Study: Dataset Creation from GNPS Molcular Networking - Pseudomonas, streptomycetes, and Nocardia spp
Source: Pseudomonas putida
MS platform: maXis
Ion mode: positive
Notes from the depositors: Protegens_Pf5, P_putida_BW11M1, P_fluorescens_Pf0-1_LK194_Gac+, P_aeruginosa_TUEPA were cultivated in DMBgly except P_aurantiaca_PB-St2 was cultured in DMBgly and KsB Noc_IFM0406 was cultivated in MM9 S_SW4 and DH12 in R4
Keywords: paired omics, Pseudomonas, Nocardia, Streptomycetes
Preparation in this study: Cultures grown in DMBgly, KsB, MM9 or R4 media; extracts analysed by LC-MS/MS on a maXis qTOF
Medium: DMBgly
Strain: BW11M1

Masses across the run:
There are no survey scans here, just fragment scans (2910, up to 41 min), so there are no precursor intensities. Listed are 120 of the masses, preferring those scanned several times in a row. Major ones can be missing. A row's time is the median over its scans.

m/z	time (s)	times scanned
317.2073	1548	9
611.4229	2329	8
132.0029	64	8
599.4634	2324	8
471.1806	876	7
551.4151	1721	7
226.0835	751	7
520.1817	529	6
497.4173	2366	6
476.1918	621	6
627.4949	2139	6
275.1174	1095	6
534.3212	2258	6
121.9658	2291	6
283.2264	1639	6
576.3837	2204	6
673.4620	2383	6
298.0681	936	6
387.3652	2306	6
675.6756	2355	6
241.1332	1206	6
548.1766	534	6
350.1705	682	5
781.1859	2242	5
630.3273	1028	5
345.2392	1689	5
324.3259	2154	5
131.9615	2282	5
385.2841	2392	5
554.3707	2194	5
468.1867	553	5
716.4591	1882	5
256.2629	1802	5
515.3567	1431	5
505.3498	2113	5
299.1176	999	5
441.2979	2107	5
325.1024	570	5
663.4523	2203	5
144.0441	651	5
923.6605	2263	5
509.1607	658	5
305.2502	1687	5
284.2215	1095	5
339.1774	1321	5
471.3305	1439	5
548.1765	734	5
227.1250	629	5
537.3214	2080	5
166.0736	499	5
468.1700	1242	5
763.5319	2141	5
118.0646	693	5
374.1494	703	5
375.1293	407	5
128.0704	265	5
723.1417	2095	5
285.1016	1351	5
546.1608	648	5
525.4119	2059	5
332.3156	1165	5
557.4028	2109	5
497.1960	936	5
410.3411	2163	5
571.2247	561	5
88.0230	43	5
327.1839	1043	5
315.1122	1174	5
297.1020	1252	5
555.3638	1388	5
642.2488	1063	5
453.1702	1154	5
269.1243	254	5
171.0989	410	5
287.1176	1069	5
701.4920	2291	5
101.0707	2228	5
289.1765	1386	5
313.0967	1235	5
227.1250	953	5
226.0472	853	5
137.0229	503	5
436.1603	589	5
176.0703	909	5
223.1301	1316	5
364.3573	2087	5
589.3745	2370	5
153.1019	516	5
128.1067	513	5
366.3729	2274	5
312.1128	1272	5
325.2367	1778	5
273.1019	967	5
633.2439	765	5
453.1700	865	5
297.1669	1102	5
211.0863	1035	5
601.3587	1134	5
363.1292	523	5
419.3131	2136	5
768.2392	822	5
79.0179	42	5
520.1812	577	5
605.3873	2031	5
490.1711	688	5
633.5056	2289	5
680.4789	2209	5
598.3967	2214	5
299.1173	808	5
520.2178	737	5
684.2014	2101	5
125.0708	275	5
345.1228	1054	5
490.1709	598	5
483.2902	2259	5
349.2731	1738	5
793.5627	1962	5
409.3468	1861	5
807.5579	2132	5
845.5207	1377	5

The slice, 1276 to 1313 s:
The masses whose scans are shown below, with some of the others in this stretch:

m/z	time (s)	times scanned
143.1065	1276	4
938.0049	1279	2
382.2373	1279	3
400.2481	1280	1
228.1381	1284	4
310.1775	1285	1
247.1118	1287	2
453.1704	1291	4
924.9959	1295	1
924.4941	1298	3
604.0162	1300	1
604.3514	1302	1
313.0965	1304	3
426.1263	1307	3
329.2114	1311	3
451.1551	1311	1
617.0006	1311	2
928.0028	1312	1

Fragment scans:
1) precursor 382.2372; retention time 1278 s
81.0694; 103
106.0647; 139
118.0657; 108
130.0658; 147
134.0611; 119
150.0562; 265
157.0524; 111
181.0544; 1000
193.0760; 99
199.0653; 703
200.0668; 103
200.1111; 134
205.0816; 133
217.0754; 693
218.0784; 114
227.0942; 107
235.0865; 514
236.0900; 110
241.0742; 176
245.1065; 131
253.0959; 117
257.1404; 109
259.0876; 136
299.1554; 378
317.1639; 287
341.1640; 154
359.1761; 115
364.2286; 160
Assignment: Composition C24H32NO3+; not identified further. This ion alone may not settle the call. Much of the strong signal is not assigned to this ion.

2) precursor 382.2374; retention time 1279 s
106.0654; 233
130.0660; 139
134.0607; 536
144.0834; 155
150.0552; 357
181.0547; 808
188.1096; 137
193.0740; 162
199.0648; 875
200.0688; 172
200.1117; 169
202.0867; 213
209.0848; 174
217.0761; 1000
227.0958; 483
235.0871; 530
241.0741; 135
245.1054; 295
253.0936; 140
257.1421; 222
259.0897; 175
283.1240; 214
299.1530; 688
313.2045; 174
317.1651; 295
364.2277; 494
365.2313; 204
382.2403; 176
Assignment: Composition C24H32NO3+; not identified further. This ion alone may not settle the call.

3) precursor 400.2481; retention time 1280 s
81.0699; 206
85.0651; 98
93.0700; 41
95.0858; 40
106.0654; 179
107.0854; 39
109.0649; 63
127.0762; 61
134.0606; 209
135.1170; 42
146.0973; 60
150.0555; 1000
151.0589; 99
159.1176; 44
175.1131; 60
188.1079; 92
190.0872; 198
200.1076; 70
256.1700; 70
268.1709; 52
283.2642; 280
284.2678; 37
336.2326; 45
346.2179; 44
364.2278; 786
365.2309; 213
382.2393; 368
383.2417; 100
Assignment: C24H34NO4+; most likely C24H33NO4 as [M+H]+. No structure assigned.
Peak formulas, by exact mass: m/z 382.2393 C24H32NO3+ loss of H2O; m/z 364.2278 C24H30NO2+ loss of 2 H2O; m/z 346.2179 C24H28NO+ loss of 3 H2O; m/z 336.2326 C23H30NO+ loss of CH2O2 + H2O; m/z 268.1709 C18H22NO+; m/z 256.1700 C17H22NO+; m/z 200.1076 C13H14NO+; m/z 190.0872 C11H12NO2+; m/z 188.1079 C12H14NO+; m/z 175.1131 C12H15O+; m/z 159.1176 C12H15+; m/z 150.0555 C8H8NO2+; m/z 146.0973 C10H12N+; m/z 135.1170 C10H15+; m/z 134.0606 C8H8NO+; m/z 127.0762 C7H11O2+; m/z 109.0649 C7H9O+; m/z 106.0654 C7H8N+; m/z 95.0858 C7H11+; m/z 93.0700 C7H9+; m/z 85.0651 C5H9O+; m/z 81.0699 C6H9+
Candidates for C24H33NO4 [M+H]+, with the chance of each: CC(=CCCC(C)=CCc1cc(C(=O)O)ccc1N)CCC=C(C)CCC(=O)O (in silico) 0.17; other 0.83

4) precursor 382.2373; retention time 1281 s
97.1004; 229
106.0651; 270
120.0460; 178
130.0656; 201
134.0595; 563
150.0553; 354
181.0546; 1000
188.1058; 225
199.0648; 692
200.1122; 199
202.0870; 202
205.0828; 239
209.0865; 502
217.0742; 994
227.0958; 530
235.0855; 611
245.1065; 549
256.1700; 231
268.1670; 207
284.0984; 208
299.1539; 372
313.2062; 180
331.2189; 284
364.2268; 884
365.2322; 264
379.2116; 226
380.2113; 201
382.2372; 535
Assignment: Composition C24H32NO3+; not identified further. This ion alone may not settle the call.

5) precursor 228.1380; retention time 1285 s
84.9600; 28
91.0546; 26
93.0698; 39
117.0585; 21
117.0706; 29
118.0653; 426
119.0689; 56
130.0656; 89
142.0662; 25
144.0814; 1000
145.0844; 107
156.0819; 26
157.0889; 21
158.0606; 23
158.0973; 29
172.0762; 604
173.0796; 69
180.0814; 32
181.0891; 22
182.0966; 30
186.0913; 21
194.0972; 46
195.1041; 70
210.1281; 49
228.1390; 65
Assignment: Composition C15H18NO+; not identified further.
Peak formulas, by exact mass: m/z 228.1390 C15H18NO+ precursor; m/z 210.1281 C15H16N+ loss of H2O; m/z 194.0972 C14H12N+; m/z 172.0762 C11H10NO+ loss of C4H8; m/z 144.0814 C10H10N+ loss of C5H8O; m/z 130.0656 C9H8N+ loss of C6H10O; m/z 118.0653 C8H8N+

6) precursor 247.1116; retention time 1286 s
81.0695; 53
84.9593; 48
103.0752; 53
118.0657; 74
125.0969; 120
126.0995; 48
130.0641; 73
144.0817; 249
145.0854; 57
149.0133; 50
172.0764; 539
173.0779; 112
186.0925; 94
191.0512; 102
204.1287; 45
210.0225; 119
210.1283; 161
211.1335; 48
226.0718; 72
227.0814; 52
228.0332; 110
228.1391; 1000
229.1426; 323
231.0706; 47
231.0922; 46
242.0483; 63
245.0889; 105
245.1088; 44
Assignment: By mass alone: 125.0969 C8H13O+, 103.0752 C5H11O2+, 81.0695 C6H9+. No confident formula. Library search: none.

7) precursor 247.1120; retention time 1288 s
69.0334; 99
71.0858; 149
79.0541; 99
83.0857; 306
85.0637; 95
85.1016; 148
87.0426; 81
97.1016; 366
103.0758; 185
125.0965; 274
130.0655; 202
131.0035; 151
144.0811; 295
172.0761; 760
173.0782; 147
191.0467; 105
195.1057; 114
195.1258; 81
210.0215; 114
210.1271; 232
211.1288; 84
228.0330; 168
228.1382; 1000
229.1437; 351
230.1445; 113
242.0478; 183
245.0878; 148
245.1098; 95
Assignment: By mass alone: 125.0965 C8H13O+, 103.0758 C5H11O2+, 97.1016 C7H13+, 85.1016 C6H13+, 83.0857 C6H11+, 79.0541 C6H7+, 71.0858 C5H11+, 69.0334 C4H5O+. No confident formula. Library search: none.

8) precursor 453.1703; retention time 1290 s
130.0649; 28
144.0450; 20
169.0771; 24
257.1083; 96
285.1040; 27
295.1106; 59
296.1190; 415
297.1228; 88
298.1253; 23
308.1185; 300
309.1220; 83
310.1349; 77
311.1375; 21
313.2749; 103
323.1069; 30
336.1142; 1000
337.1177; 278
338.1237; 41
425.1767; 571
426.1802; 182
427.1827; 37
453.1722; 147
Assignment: C30H21N4O+; most likely C30H20N4O as [M+H]+. No structure assigned.
Peak formulas, by exact mass: m/z 453.1722 C30H21N4O+ precursor; m/z 425.1767 C29H21N4+ loss of CO; m/z 336.1142 C22H14N3O+; m/z 310.1349 C21H16N3+; m/z 308.1185 C21H14N3+; m/z 296.1190 C20H14N3+; m/z 257.1083 C18H13N2+

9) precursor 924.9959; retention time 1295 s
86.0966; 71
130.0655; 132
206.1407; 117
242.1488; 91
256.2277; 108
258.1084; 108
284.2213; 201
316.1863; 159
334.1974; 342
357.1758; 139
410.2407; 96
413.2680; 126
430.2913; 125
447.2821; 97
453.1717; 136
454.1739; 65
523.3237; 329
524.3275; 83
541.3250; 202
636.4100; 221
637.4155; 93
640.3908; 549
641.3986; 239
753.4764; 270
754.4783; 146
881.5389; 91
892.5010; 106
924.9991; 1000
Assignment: By mass alone: 130.0655 C9H8N+, 86.0966 C5H12N+. Possible markers: 130.0655 (indole methylene). No confident formula. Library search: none.

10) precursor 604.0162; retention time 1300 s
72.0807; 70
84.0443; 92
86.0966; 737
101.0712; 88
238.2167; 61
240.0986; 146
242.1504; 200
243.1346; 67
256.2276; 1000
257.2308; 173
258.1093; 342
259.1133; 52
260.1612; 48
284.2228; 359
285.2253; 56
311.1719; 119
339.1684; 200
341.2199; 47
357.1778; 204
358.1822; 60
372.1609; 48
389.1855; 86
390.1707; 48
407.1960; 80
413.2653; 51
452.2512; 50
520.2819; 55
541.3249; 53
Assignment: By mass alone: 101.0712 C4H9N2O+, 86.0966 C5H12N+, 84.0443 C4H6NO+, 72.0807 C4H10N+. Possible markers: 86.0966 (leucine or isoleucine immonium). No confident formula. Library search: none.

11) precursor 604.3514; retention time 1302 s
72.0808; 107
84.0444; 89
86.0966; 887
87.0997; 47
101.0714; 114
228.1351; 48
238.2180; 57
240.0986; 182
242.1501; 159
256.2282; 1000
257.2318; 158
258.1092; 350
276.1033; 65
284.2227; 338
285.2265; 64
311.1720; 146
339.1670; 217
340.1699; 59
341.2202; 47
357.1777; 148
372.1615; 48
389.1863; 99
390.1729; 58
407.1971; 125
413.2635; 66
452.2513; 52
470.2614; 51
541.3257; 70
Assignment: By mass alone: 101.0714 C4H9N2O+, 86.0966 C5H12N+, 84.0444 C4H6NO+, 72.0808 C4H10N+. Possible markers: 86.0966 (leucine or isoleucine immonium). No confident formula. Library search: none.

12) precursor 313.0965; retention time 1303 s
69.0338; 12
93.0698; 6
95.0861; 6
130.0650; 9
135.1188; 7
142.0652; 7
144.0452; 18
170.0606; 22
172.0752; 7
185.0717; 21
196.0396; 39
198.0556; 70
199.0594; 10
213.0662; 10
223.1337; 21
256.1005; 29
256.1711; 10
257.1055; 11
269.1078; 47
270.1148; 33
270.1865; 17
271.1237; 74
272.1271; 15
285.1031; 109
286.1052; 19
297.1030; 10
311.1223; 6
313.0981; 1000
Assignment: C20H13N2O2+; most likely C20H12N2O2 as [M+H]+. No structure assigned.
Peak formulas, by exact mass: m/z 313.0981 C20H13N2O2+ precursor; m/z 285.1031 C19H13N2O+ loss of CO; m/z 269.1078 C19H13N2+ loss of CO2; m/z 256.1005 C18H12N2+•; m/z 213.0662 C12H9N2O2+; m/z 198.0556 C12H8NO2+; m/z 170.0606 C11H8NO+; m/z 144.0452 C9H6NO+; m/z 142.0652 C10H8N+; m/z 69.0338 C4H5O+
Candidates for C20H12N2O2 [M+H]+, with the chance of each: Quinacridone, O=c1c2ccccc2[nH]c2cc3c(=O)c4ccccc4[nH]c3cc12 0.07; O=C1C=C(c2c[nH]c3ccccc23)C(=O)c2c1[nH]c1ccccc21 (in silico) 0.03; other 0.90

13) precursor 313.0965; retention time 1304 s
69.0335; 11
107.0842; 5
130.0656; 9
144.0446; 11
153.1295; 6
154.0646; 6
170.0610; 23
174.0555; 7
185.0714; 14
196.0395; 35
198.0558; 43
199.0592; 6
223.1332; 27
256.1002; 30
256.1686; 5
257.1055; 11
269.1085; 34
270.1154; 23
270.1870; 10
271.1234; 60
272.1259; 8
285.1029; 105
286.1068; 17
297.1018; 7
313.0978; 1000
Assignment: C20H13N2O2+; most likely C20H12N2O2 as [M+H]+. No structure assigned.
Peak formulas, by exact mass: m/z 313.0978 C20H13N2O2+ precursor; m/z 285.1029 C19H13N2O+ loss of CO; m/z 269.1085 C19H13N2+ loss of CO2; m/z 256.1002 C18H12N2+•; m/z 198.0558 C12H8NO2+; m/z 174.0555 C10H8NO2+; m/z 170.0610 C11H8NO+; m/z 154.0646 C11H8N+; m/z 144.0446 C9H6NO+; m/z 69.0335 C4H5O+
Candidates for C20H12N2O2 [M+H]+, with the chance of each: Quinacridone, O=c1c2ccccc2[nH]c2cc3c(=O)c4ccccc4[nH]c3cc12 0.07; O=C1C=C(c2c[nH]c3ccccc23)C(=O)c2c1[nH]c1ccccc21 (in silico) 0.03; other 0.90

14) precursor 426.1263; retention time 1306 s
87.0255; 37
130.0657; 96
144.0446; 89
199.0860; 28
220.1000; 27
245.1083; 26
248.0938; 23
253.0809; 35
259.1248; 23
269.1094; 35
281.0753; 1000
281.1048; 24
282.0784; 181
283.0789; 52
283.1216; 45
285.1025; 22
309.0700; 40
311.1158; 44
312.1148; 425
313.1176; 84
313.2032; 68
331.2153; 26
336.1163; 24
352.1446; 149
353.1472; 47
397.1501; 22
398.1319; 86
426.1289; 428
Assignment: C25H20N3O2S+; most likely C25H19N3O2S as [M+H]+. No structure assigned.
Peak formulas, by exact mass: m/z 426.1289 C25H20N3O2S+ precursor; m/z 398.1319 C24H20N3OS+ loss of CO; m/z 352.1446 C23H18N3O+ loss of C2H2OS; m/z 309.0700 C17H13N2O2S+; m/z 281.0753 C16H13N2OS+; m/z 144.0446 C9H6NO+; m/z 130.0657 C9H8N+

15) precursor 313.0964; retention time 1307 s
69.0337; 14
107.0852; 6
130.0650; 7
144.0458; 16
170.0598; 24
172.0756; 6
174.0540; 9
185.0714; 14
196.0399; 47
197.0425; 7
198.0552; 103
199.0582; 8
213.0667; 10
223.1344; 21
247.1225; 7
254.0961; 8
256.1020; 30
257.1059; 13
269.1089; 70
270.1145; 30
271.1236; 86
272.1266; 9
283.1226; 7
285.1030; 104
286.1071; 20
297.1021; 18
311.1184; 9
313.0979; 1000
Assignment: C20H13N2O2+; most likely C20H12N2O2 as [M+H]+. No structure assigned.
Peak formulas, by exact mass: m/z 313.0979 C20H13N2O2+ precursor; m/z 285.1030 C19H13N2O+ loss of CO; m/z 269.1089 C19H13N2+ loss of CO2; m/z 254.0961 C19H12N+ loss of CHNO2; m/z 213.0667 C12H9N2O2+; m/z 198.0552 C12H8NO2+; m/z 170.0598 C11H8NO+; m/z 69.0337 C4H5O+
Candidates for C20H12N2O2 [M+H]+, with the chance of each: Quinacridone, O=c1c2ccccc2[nH]c2cc3c(=O)c4ccccc4[nH]c3cc12 0.07; O=C1C=C(c2c[nH]c3ccccc23)C(=O)c2c1[nH]c1ccccc21 (in silico) 0.03; other 0.90

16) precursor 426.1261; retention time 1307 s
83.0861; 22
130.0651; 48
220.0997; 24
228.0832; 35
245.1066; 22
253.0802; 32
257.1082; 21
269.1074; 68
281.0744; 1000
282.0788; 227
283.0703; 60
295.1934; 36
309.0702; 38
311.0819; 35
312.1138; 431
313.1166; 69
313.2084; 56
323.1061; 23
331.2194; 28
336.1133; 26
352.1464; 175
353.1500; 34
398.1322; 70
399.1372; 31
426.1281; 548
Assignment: C25H20N3O2S+; most likely C25H19N3O2S as [M+H]+. No structure assigned.
Peak formulas, by exact mass: m/z 426.1281 C25H20N3O2S+ precursor; m/z 398.1322 C24H20N3OS+ loss of CO; m/z 312.1138 C20H14N3O+; m/z 281.0744 C16H13N2OS+; m/z 269.1074 C19H13N2+; m/z 130.0651 C9H8N+

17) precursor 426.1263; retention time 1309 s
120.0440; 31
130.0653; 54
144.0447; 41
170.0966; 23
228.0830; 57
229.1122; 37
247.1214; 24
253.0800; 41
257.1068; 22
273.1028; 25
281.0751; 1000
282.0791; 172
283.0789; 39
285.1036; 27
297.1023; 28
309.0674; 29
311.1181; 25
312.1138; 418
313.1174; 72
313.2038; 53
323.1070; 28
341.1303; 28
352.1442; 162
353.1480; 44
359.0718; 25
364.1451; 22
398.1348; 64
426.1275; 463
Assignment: C25H20N3O2S+; most likely C25H19N3O2S as [M+H]+. No structure assigned.
Peak formulas, by exact mass: m/z 426.1275 C25H20N3O2S+ precursor; m/z 352.1442 C23H18N3O+ loss of C2H2OS; m/z 312.1138 C20H14N3O+; m/z 281.0751 C16H13N2OS+; m/z 253.0800 C15H13N2S+; m/z 144.0447 C9H6NO+; m/z 130.0653 C9H8N+

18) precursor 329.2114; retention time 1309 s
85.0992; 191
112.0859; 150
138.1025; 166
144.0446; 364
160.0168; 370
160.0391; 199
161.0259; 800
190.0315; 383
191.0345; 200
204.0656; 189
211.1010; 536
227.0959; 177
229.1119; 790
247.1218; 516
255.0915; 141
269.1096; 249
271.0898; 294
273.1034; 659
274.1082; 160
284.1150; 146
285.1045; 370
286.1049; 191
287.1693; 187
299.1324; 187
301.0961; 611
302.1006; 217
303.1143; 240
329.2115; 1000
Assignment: Composition C16H34NaO3S+; not identified further. This scan alone may not settle the call. Much of the strong signal is not assigned to this ion.

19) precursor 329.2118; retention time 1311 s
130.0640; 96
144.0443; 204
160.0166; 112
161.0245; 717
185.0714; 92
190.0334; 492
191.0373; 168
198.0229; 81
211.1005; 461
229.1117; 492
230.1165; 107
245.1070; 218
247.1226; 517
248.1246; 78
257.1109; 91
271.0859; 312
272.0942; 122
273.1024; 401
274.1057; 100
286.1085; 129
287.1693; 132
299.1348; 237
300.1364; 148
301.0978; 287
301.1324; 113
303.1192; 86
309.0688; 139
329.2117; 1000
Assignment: Composition C16H34NaO3S+; not identified further. This scan alone may not settle the call. Much of the strong signal is not assigned to this ion.

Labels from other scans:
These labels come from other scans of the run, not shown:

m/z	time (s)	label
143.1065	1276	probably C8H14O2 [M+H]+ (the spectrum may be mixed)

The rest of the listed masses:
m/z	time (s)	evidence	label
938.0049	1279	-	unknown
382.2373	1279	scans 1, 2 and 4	probably C24H32NO3+ (the spectrum may be mixed)
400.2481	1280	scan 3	probably C24H33NO4 [M+H]+
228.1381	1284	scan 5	C15H18NO+
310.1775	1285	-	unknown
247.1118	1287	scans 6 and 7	unknown
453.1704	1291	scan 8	probably C30H20N4O [M+H]+
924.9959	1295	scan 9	unknown
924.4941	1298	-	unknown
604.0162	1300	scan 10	unknown
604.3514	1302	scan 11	unknown
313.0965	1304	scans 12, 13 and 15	probably C20H12N2O2 [M+H]+
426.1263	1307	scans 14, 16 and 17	probably C25H19N3O2S [M+H]+
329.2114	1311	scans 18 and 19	probably C16H34NaO3S+ (the spectrum may be mixed)
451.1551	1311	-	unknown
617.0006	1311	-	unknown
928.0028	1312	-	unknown